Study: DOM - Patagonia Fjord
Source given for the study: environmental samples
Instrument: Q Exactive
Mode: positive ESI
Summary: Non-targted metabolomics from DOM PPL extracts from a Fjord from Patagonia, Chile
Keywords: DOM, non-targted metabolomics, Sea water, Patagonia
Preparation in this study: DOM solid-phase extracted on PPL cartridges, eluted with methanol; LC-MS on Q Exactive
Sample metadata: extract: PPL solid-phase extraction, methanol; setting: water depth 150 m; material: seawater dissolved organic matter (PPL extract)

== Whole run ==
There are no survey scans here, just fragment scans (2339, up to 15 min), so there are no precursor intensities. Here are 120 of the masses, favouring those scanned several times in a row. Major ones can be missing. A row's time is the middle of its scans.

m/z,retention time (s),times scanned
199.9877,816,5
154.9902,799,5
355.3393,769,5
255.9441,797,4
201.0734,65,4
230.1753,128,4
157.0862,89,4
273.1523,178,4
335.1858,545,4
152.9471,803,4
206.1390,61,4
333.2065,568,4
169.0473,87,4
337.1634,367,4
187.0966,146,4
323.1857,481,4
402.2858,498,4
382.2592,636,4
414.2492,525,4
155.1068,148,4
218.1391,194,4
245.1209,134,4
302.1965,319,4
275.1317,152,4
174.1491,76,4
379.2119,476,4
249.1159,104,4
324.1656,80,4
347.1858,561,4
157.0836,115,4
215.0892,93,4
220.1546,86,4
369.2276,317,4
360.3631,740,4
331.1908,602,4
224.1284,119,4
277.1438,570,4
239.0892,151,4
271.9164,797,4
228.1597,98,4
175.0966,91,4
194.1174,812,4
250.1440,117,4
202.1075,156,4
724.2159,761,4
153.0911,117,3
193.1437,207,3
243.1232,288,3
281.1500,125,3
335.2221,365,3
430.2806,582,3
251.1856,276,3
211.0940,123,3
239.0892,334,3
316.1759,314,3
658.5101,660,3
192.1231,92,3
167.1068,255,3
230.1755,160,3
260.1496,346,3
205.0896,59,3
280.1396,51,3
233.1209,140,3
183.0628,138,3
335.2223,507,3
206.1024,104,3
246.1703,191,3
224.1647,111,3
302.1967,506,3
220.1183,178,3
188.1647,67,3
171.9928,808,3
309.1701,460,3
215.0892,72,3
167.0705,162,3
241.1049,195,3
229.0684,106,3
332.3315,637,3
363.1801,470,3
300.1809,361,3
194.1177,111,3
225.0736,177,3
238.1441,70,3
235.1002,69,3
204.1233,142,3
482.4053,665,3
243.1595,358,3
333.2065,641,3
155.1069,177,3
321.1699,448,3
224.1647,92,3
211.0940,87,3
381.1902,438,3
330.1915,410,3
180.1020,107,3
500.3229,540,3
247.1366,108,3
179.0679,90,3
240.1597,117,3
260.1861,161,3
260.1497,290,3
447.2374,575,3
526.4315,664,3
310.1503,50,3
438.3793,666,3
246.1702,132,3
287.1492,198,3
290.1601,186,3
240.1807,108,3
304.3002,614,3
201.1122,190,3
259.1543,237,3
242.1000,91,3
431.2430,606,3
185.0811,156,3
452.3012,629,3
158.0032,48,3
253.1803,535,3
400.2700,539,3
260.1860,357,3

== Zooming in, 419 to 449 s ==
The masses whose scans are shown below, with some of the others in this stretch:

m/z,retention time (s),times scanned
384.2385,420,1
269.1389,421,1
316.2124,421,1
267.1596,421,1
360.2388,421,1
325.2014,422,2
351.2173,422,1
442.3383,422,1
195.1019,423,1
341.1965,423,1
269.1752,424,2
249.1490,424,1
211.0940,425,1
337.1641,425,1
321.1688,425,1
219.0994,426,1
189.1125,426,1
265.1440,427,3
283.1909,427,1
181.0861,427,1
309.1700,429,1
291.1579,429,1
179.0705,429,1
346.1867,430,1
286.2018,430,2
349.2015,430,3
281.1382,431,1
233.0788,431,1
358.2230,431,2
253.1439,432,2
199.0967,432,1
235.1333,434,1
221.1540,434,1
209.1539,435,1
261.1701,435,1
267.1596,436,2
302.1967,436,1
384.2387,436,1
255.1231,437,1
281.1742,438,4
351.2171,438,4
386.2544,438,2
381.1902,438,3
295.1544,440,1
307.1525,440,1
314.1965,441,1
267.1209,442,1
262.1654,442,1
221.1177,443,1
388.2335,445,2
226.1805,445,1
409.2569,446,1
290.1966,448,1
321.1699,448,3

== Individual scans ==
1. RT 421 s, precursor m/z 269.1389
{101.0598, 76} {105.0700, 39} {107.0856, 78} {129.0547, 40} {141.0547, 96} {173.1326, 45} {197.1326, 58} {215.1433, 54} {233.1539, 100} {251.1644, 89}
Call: Ion formula C14H21O5+; adduct and structure open.
Fragment ions: m/z 101.0598 C5H9O2+; m/z 105.0700 C8H9+; m/z 107.0856 C8H11+; m/z 129.0547 C6H9O3+; m/z 141.0547 C7H9O3+; m/z 173.1326 C13H17+ (CH4O5 lost)

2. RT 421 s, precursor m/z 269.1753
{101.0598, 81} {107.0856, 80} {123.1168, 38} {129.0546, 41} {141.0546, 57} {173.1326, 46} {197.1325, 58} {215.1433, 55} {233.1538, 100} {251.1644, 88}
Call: Ion formula C15H25O4+; adduct and structure open.
Fragment ions: m/z 101.0598 C5H9O2+; m/z 107.0856 C8H11+; m/z 123.1168 C9H15+; m/z 129.0546 C6H9O3+; m/z 141.0546 C7H9O3+; m/z 173.1326 C13H17+; m/z 197.1325 C15H17+; m/z 215.1433 C15H19O+ (3 H2O lost); m/z 233.1538 C15H21O2+ (2 H2O lost); m/z 251.1644 C15H23O3+ (H2O lost)

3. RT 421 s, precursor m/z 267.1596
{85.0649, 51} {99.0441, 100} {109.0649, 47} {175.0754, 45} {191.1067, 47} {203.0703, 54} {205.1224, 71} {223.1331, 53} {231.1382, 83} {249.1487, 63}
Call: Ion formula C15H23O4+; adduct and structure open.
Fragment ions: m/z 85.0649 C5H9O+; m/z 99.0441 C5H7O2+; m/z 109.0649 C7H9O+; m/z 191.1067 C12H15O2+ (C3H8O2 lost); m/z 205.1224 C13H17O2+ (C2H6O2 lost); m/z 223.1331 C13H19O3+ (C2H4O lost); m/z 231.1382 C15H19O2+ (2 H2O lost); m/z 249.1487 C15H21O3+ (H2O lost)

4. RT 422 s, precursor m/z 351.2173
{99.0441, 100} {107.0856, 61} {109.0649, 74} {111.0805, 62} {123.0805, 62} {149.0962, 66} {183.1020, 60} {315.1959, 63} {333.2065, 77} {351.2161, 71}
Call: Ion formula C20H31O5+; adduct and structure open.
Fragment ions: m/z 99.0441 C5H7O2+; m/z 107.0856 C8H11+; m/z 109.0649 C7H9O+; m/z 111.0805 C7H11O+; m/z 183.1020 C10H15O3+; m/z 315.1959 C20H27O3+ (2 H2O lost); m/z 333.2065 C20H29O4+ (H2O lost); m/z 351.2161 precursor

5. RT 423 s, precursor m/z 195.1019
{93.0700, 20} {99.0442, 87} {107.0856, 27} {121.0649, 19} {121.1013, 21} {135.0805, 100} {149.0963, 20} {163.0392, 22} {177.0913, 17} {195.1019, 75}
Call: Ion formula C11H15O3+; adduct and structure open.
Fragment ions: m/z 93.0700 C7H9+; m/z 99.0442 C5H7O2+ (C6H8O lost); m/z 107.0856 C8H11+ (C3H4O3 lost); m/z 177.0913 C11H13O2+ (H2O lost); m/z 195.1019 precursor

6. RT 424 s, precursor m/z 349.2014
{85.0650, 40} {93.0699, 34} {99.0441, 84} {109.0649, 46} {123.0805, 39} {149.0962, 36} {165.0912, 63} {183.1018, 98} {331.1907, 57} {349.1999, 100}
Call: Ion formula C20H29O5+; adduct and structure open.
Fragment ions: m/z 85.0650 C5H9O+; m/z 93.0699 C7H9+; m/z 99.0441 C5H7O2+; m/z 109.0649 C7H9O+; m/z 183.1018 C10H15O3+; m/z 331.1907 C20H27O4+ (H2O lost); m/z 349.1999 precursor

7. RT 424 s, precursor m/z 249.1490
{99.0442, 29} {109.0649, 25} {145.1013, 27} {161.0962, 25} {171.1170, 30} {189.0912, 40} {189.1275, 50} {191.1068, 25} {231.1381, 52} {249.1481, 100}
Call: Ion formula C15H21O3+; adduct and structure open.
Fragment ions: m/z 99.0442 C5H7O2+; m/z 109.0649 C7H9O+; m/z 161.0962 C11H13O+ (C4H8O2 lost); m/z 171.1170 C13H15+ (C2H6O3 lost); m/z 189.0912 C12H13O2+ (C3H8O lost); m/z 189.1275 C13H17O+ (C2H4O2 lost); m/z 191.1068 C12H15O2+ (C3H6O lost); m/z 231.1381 C15H19O2+ (H2O lost); m/z 249.1481 precursor

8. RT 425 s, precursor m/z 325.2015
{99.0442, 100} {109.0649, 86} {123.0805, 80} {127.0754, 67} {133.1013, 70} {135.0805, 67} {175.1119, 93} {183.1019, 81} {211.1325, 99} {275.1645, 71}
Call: Ion formula C18H29O5+; adduct and structure open.
Fragment ions: m/z 99.0442 C5H7O2+; m/z 109.0649 C7H9O+; m/z 127.0754 C7H11O2+; m/z 175.1119 C12H15O+; m/z 183.1019 C10H15O3+; m/z 211.1325 C12H19O3+; m/z 275.1645 C17H23O3+

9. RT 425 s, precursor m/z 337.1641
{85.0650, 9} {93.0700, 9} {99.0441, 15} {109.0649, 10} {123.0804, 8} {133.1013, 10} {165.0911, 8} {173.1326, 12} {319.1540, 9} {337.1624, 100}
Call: Mass differences fit H2O to 319.1540. Formula candidates: C18H25O6+, score 0.86. The first would be C18H24O6 as [M+H]+. Under C18H25O6+: fragment formulas: 319.1540 C18H23O5+, 173.1326 C13H17+, 109.0649 C7H9O+, 99.0441 C5H7O2+, 93.0700 C7H9+, 85.0650 C5H9O+.

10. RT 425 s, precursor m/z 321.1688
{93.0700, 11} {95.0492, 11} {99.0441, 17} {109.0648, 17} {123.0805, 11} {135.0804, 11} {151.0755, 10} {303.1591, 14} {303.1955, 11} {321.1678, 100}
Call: Ion formula C18H25O5+; adduct and structure open.
Fragment ions: m/z 93.0700 C7H9+; m/z 95.0492 C6H7O+; m/z 99.0441 C5H7O2+; m/z 109.0648 C7H9O+; m/z 151.0755 C9H11O2+; m/z 303.1591 C18H23O4+ (H2O lost); m/z 321.1678 precursor

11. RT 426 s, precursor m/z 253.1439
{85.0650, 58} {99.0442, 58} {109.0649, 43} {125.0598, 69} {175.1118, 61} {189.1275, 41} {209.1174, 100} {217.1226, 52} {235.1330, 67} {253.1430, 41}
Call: Ion formula C14H21O4+; adduct and structure open.
Fragment ions: m/z 85.0650 C5H9O+; m/z 99.0442 C5H7O2+; m/z 109.0649 C7H9O+; m/z 175.1118 C12H15O+ (C2H6O3 lost); m/z 189.1275 C13H17O+ (CH2O2 + H2O lost); m/z 209.1174 C12H17O3+ (C2H4O lost); m/z 217.1226 C14H17O2+ (2 H2O lost); m/z 235.1330 C14H19O3+ (H2O lost); m/z 253.1430 precursor

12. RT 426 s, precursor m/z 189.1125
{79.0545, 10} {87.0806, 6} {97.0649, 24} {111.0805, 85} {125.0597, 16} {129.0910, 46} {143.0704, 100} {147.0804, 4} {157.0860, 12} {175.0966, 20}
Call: Ion C9H17O4+, likely [M+H]+ of C9H16O4; structure open.
Fragment ions: m/z 79.0545 C6H7+; m/z 87.0806 C5H11O+; m/z 97.0649 C6H9O+ (C3H8O3 lost); m/z 111.0805 C7H11O+ (C2H6O3 lost); m/z 129.0910 C7H13O2+ (C2H4O2 lost); m/z 143.0704 C7H11O3+ (C2H6O lost); m/z 157.0860 C8H13O3+ (CH4O lost); m/z 175.0966 C8H15O4+ (CH2 lost)

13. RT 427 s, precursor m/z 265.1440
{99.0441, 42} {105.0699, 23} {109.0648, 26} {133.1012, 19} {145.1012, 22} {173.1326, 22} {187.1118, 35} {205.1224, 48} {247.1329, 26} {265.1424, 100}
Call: Ion formula C15H21O4+; adduct and structure open.
Fragment ions: m/z 99.0441 C5H7O2+; m/z 105.0699 C8H9+; m/z 109.0648 C7H9O+; m/z 173.1326 C13H17+ (C2H4O4 lost); m/z 187.1118 C13H15O+ (C2H6O3 lost); m/z 205.1224 C13H17O2+ (C2H4O2 lost); m/z 247.1329 C15H19O3+ (H2O lost); m/z 265.1424 precursor

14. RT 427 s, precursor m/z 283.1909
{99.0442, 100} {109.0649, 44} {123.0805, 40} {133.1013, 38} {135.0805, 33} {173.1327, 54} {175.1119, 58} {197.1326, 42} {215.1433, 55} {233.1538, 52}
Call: Ion C16H27O4+, likely [M+H]+ of C16H26O4; structure open.
Fragment ions: m/z 99.0442 C5H7O2+; m/z 109.0649 C7H9O+; m/z 173.1327 C13H17+; m/z 197.1326 C15H17+; m/z 215.1433 C15H19O+; m/z 233.1538 C15H21O2+

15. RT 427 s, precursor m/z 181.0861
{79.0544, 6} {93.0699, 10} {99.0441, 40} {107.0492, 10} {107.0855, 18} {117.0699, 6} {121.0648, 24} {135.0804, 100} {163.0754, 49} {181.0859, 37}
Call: Ion formula C10H13O3+; adduct and structure open.
Fragment ions: m/z 79.0544 C6H7+; m/z 93.0699 C7H9+ (C3H4O3 lost); m/z 99.0441 C5H7O2+ (C5H6O lost); m/z 107.0492 C7H7O+ (C3H6O2 lost); m/z 107.0855 C8H11+ (C2H2O3 lost); m/z 117.0699 C9H9+ (CH2O2 + H2O lost); m/z 163.0754 C10H11O2+ (H2O lost); m/z 181.0859 precursor

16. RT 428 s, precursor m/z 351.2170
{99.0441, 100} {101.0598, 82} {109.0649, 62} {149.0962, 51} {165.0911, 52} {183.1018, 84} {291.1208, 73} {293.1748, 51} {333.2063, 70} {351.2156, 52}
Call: Ion formula C20H31O5+; adduct and structure open.
Fragment ions: m/z 99.0441 C5H7O2+; m/z 101.0598 C5H9O2+; m/z 109.0649 C7H9O+; m/z 183.1018 C10H15O3+; m/z 293.1748 C17H25O4+ (C3H6O lost); m/z 333.2063 C20H29O4+ (H2O lost); m/z 351.2156 precursor

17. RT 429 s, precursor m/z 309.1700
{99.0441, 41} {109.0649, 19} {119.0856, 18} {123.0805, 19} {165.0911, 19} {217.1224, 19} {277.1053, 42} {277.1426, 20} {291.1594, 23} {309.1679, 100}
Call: Ion formula C17H25O5+; adduct and structure open.
Fragment ions: m/z 99.0441 C5H7O2+; m/z 109.0649 C7H9O+; m/z 119.0856 C9H11+; m/z 217.1224 C14H17O2+ (C3H8O3 lost); m/z 277.1426 C16H21O4+ (CH4O lost); m/z 291.1594 C17H23O4+ (H2O lost); m/z 309.1679 precursor

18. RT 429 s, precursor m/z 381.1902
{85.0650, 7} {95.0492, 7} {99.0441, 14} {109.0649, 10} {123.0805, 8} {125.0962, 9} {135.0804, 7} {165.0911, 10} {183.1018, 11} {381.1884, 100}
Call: Formula candidates: C20H29O7+, score 0.77. Under C20H29O7+: fragments: 183.1018 C10H15O3+, 125.0962 C8H13O+, 109.0649 C7H9O+, 99.0441 C5H7O2+, 95.0492 C6H7O+, 85.0650 C5H9O+. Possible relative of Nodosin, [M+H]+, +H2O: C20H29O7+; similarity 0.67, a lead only.

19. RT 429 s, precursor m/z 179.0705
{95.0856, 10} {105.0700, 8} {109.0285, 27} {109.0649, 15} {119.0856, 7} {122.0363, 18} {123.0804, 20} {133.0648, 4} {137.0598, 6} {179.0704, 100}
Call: Ion formula C10H11O3+; adduct and structure open.
Fragment ions: m/z 95.0856 C7H11+ (C3O3 lost); m/z 105.0700 C8H9+ (C2H2O3 lost); m/z 109.0285 C6H5O2+ (C4H6O lost); m/z 109.0649 C7H9O+ (C3H2O2 lost); m/z 122.0363 C7H6O2+•; m/z 133.0648 C9H9O+ (CH2O2 lost); m/z 137.0598 C8H9O2+ (C2H2O lost); m/z 179.0704 precursor

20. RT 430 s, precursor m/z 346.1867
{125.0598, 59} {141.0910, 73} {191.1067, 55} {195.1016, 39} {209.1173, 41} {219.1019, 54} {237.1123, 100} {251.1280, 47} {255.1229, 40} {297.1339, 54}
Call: Ion C16H28NO7+, likely [M+NH4]+ of C16H24O7; structure open.
Fragment ions: m/z 141.0910 C8H13O2+; m/z 195.1016 C11H15O3+; m/z 209.1173 C12H17O3+; m/z 219.1019 C13H15O3+; m/z 237.1123 C13H17O4+; m/z 251.1280 C14H19O4+; m/z 255.1229 C13H19O5+ (C3H9NO2 lost); m/z 297.1339 C15H21O6+

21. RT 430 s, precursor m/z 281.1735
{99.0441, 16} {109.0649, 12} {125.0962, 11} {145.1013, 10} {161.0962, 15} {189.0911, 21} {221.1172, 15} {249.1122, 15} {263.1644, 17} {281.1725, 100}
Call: Low-mass fragments fit 125.0962 C8H13O+, 109.0649 C7H9O+, 99.0441 C5H7O2+.

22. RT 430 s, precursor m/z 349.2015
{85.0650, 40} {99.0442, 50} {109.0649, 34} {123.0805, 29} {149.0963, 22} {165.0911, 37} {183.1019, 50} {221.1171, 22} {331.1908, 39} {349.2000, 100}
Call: Ion formula C20H29O5+; adduct and structure open.
Fragment ions: m/z 85.0650 C5H9O+; m/z 99.0442 C5H7O2+; m/z 109.0649 C7H9O+; m/z 183.1019 C10H15O3+; m/z 221.1171 C13H17O3+; m/z 331.1908 C20H27O4+ (H2O lost); m/z 349.2000 precursor

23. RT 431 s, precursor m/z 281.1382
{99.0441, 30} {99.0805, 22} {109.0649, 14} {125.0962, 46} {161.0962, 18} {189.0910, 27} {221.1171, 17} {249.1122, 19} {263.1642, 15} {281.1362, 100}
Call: Mass differences fit CH4O to 249.1122, C2H4O2 to 221.1171. Formula candidates: C15H21O5+, score 0.89. The first would be C15H20O5 as [M+H]+. Under C15H21O5+: assigned ions: 249.1122 C14H17O4+, 221.1171 C13H17O3+, 189.0910 C12H13O2+, 161.0962 C11H13O+, 125.0962 C8H13O+, 109.0649 C7H9O+, 99.0805 C6H11O+, 99.0441 C5H7O2+. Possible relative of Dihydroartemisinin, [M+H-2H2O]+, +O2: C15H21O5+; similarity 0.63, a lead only.

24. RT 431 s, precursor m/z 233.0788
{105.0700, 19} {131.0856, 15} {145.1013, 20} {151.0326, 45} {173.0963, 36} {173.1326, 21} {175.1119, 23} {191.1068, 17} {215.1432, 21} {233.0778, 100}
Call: Ion formula probably C11H14NaO4+.

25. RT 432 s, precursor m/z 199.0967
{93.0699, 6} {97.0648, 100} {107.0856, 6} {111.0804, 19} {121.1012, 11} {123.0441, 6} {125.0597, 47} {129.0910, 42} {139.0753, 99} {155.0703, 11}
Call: Ion formula C10H15O4+; adduct and structure open.
Fragment ions: m/z 93.0699 C7H9+; m/z 97.0648 C6H9O+; m/z 107.0856 C8H11+ (C2H4O4 lost); m/z 111.0804 C7H11O+ (C3H4O3 lost); m/z 123.0441 C7H7O2+ (C3H8O2 lost); m/z 129.0910 C7H13O2+ (C3H2O2 lost); m/z 139.0753 C8H11O2+ (C2H4O2 lost); m/z 155.0703 C8H11O3+ (C2H4O lost)

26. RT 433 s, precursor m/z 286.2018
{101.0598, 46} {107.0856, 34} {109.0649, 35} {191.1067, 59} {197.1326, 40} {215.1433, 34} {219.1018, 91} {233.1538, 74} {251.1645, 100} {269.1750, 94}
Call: Ion C15H28NO4+, likely [M+NH4]+ of C15H24O4; structure open.
Fragment ions: m/z 101.0598 C5H9O2+; m/z 107.0856 C8H11+; m/z 109.0649 C7H9O+; m/z 191.1067 C12H15O2+; m/z 197.1326 C15H17+; m/z 215.1433 C15H19O+; m/z 233.1538 C15H21O2+ (2 H2O + NH3 lost); m/z 251.1645 C15H23O3+ (H2O + NH3 lost); m/z 269.1750 C15H25O4+ (NH3 lost)

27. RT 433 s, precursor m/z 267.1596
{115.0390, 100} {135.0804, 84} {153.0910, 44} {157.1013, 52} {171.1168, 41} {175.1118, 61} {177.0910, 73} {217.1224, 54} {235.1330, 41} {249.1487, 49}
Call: Ion formula C15H23O4+; adduct and structure open.
Fragment ions: m/z 115.0390 C5H7O3+; m/z 153.0910 C9H13O2+; m/z 157.1013 C12H13+; m/z 171.1168 C13H15+; m/z 175.1118 C12H15O+ (C3H8O3 lost); m/z 177.0910 C11H13O2+ (C4H10O2 lost); m/z 217.1224 C14H17O2+; m/z 235.1330 C14H19O3+ (CH4O lost); m/z 249.1487 C15H21O3+ (H2O lost)

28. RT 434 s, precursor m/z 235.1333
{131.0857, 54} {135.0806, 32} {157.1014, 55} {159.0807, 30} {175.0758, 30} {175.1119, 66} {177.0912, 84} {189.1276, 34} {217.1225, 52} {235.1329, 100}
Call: Ion formula C14H19O3+; adduct and structure open.
Fragment ions: m/z 131.0857 C10H11+; m/z 157.1014 C12H13+ (C2H6O3 lost); m/z 159.0807 C11H11O+ (C3H8O2 lost); m/z 175.0758 C11H11O2+ (C3H8O lost); m/z 175.1119 C12H15O+ (C2H4O2 lost); m/z 177.0912 C11H13O2+ (C3H6O lost); m/z 189.1276 C13H17O+ (CH2O2 lost); m/z 217.1225 C14H17O2+ (H2O lost); m/z 235.1329 precursor

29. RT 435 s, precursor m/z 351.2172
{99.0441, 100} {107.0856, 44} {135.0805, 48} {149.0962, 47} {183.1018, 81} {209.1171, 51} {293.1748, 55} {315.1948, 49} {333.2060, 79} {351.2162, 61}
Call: Ion formula C20H31O5+; adduct and structure open.
Fragment ions: m/z 99.0441 C5H7O2+; m/z 107.0856 C8H11+; m/z 183.1018 C10H15O3+; m/z 209.1171 C12H17O3+; m/z 293.1748 C17H25O4+ (C3H6O lost); m/z 315.1948 C20H27O3+ (2 H2O lost); m/z 333.2060 C20H29O4+ (H2O lost); m/z 351.2162 precursor

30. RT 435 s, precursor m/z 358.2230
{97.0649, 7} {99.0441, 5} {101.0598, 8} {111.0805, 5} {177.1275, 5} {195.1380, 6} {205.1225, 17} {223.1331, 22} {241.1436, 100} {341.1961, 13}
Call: Ion C18H32NO6+, likely [M+NH4]+ of C18H28O6; structure open.
Fragment ions: m/z 97.0649 C6H9O+; m/z 99.0441 C5H7O2+; m/z 101.0598 C5H9O2+; m/z 111.0805 C7H11O+; m/z 177.1275 C12H17O+; m/z 195.1380 C12H19O2+; m/z 223.1331 C13H19O3+; m/z 241.1436 C13H21O4+; m/z 341.1961 C18H29O6+ (NH3 lost)

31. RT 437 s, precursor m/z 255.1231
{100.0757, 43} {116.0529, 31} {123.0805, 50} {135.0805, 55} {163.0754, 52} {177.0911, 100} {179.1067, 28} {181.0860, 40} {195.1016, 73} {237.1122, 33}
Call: Mass differences fit H2O to 237.1122, C2H4O2 to 195.1016. Low-mass fragments fit 100.0757 C5H10NO+.

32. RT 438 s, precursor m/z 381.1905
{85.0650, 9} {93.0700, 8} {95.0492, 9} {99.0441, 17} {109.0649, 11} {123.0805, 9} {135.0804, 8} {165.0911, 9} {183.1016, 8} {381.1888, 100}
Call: Ion formula probably C20H29O7+.
Fragment ions: m/z 85.0650 C5H9O+; m/z 93.0700 C7H9+; m/z 95.0492 C6H7O+; m/z 99.0441 C5H7O2+; m/z 109.0649 C7H9O+; m/z 183.1016 C10H15O3+; m/z 381.1888 precursor

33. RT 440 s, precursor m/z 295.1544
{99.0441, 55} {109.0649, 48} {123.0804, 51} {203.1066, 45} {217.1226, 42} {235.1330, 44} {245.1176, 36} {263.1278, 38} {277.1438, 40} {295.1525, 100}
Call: Ion formula C16H23O5+; adduct and structure open.
Fragment ions: m/z 99.0441 C5H7O2+; m/z 109.0649 C7H9O+; m/z 203.1066 C13H15O2+ (C3H8O3 lost); m/z 217.1226 C14H17O2+ (C2H6O3 lost); m/z 235.1330 C14H19O3+ (C2H4O2 lost); m/z 245.1176 C15H17O3+; m/z 263.1278 C15H19O4+ (CH4O lost); m/z 277.1438 C16H21O4+ (H2O lost); m/z 295.1525 precursor

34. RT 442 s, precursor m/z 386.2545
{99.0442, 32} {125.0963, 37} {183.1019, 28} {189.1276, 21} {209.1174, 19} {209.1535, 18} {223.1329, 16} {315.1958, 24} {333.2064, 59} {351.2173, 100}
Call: Ion formula probably C20H36NO6+.
Fragment ions: m/z 99.0442 C5H7O2+; m/z 125.0963 C8H13O+; m/z 183.1019 C10H15O3+; m/z 189.1276 C13H17O+; m/z 209.1174 C12H17O3+; m/z 209.1535 C13H21O2+; m/z 223.1329 C13H19O3+; m/z 315.1958 C20H27O3+; m/z 333.2064 C20H29O4+ (2 H2O + NH3 lost); m/z 351.2173 C20H31O5+ (H2O + NH3 lost)

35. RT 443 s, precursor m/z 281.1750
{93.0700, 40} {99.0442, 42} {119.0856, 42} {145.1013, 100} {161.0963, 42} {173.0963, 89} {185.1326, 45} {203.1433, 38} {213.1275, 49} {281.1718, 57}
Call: Ion formula C16H25O4+; adduct and structure open. A better scan would help confirm this.
Fragment ions: m/z 93.0700 C7H9+; m/z 99.0442 C5H7O2+; m/z 119.0856 C9H11+; m/z 161.0963 C11H13O+; m/z 185.1326 C14H17+; m/z 203.1433 C14H19O+ (C2H6O3 lost); m/z 213.1275 C15H17O+; m/z 281.1718 precursor

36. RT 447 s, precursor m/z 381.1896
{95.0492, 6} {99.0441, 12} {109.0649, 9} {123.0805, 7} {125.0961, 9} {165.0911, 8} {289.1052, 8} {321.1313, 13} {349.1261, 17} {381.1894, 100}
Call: Ion formula probably C20H29O7+.
Fragment ions: m/z 95.0492 C6H7O+; m/z 99.0441 C5H7O2+; m/z 109.0649 C7H9O+; m/z 125.0961 C8H13O+; m/z 381.1894 precursor

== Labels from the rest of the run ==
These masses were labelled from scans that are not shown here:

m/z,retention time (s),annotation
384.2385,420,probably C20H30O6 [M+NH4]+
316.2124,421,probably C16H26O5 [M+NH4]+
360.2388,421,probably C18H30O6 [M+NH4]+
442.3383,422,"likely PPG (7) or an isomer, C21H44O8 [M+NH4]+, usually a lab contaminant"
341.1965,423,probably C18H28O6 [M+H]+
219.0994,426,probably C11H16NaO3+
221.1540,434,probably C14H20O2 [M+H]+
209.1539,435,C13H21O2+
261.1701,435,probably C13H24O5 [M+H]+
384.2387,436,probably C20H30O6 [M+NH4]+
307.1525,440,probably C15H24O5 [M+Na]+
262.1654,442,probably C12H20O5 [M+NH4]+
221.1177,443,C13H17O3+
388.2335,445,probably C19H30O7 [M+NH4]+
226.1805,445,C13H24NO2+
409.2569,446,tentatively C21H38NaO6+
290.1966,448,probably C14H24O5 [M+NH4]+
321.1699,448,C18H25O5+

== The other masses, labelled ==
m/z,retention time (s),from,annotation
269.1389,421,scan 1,C14H21O5+
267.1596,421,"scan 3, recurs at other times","C15H23O4+ (perhaps background, or a peak's tail)"
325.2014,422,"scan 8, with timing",probably [M+H-H2O]+ of the molecule that gives 360.2388 (C18H30O6)
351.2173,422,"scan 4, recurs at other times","C20H31O5+ (perhaps background, or a peak's tail)"
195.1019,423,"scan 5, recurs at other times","C11H15O3+ (perhaps background, or a peak's tail)"
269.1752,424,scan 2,C15H25O4+
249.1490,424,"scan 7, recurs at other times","C15H21O3+ (perhaps background, or a peak's tail)"
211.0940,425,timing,probably [M+Na]+ of the molecule that gives 189.1125 (C9H16O4)
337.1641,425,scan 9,not assigned
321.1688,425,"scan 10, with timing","C18H25O5+, though it may just be [M+Na]+ of the molecule that gives 316.2124 (C16H26O5)"
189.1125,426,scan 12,probably C9H16O4 [M+H]+
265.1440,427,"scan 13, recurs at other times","C15H21O4+ (perhaps background, or a peak's tail)"
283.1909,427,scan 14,probably C16H26O4 [M+H]+
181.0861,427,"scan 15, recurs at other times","C10H13O3+ (perhaps background, or a peak's tail)"
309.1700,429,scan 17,C17H25O5+
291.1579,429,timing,probably [M+Na]+ of the molecule that gives 286.2018 (C15H24O4)
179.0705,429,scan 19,C10H11O3+
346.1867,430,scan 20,probably C16H24O7 [M+NH4]+
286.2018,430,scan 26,probably C15H24O4 [M+NH4]+
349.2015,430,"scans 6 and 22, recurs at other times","C20H29O5+ (perhaps background, or a peak's tail)"
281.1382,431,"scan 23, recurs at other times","not assigned (perhaps background, or a peak's tail)"
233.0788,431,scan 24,tentatively C11H14NaO4+
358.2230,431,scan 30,probably C18H28O6 [M+NH4]+
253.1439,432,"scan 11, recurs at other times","C14H21O4+ (perhaps background, or a peak's tail)"
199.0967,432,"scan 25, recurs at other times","C10H15O4+ (perhaps background, or a peak's tail)"
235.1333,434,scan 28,C14H19O3+
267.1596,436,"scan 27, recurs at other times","C15H23O4+ (perhaps background, or a peak's tail)"
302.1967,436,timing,probably [M+NH4]+ of the molecule that gives 307.1525 (C15H24O5)
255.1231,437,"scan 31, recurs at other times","not assigned (perhaps background, or a peak's tail)"
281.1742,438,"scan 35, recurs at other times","probably C16H25O4+ (perhaps background, or a peak's tail)"
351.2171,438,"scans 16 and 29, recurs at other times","C20H31O5+ (perhaps background, or a peak's tail)"
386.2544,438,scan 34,tentatively C20H36NO6+
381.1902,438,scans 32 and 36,tentatively C20H29O7+
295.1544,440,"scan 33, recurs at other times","C16H23O5+ (perhaps background, or a peak's tail)"
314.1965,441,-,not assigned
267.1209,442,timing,probably [M+Na]+ of the molecule that gives 262.1654 (C12H20O5)

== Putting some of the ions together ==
- At 421 s, 2 masses probably come from one molecule, C18H30O6: 360.2388 [M+NH4]+ and 325.2014 [M+H-H2O]+.
- At 426 s, 2 masses probably come from one molecule, C9H16O4: 189.1125 [M+H]+ and 211.0940 [M+Na]+.
- At 430 s, 2 masses probably come from one molecule, C15H24O4: 286.2018 [M+NH4]+ and 291.1579 [M+Na]+.
- At 440 s, 2 masses probably come from one molecule, C15H24O5: 307.1525 [M+Na]+ and 302.1967 [M+NH4]+.
- At 442 s, 2 masses probably come from one molecule, C12H20O5: 262.1654 [M+NH4]+ and 267.1209 [M+Na]+.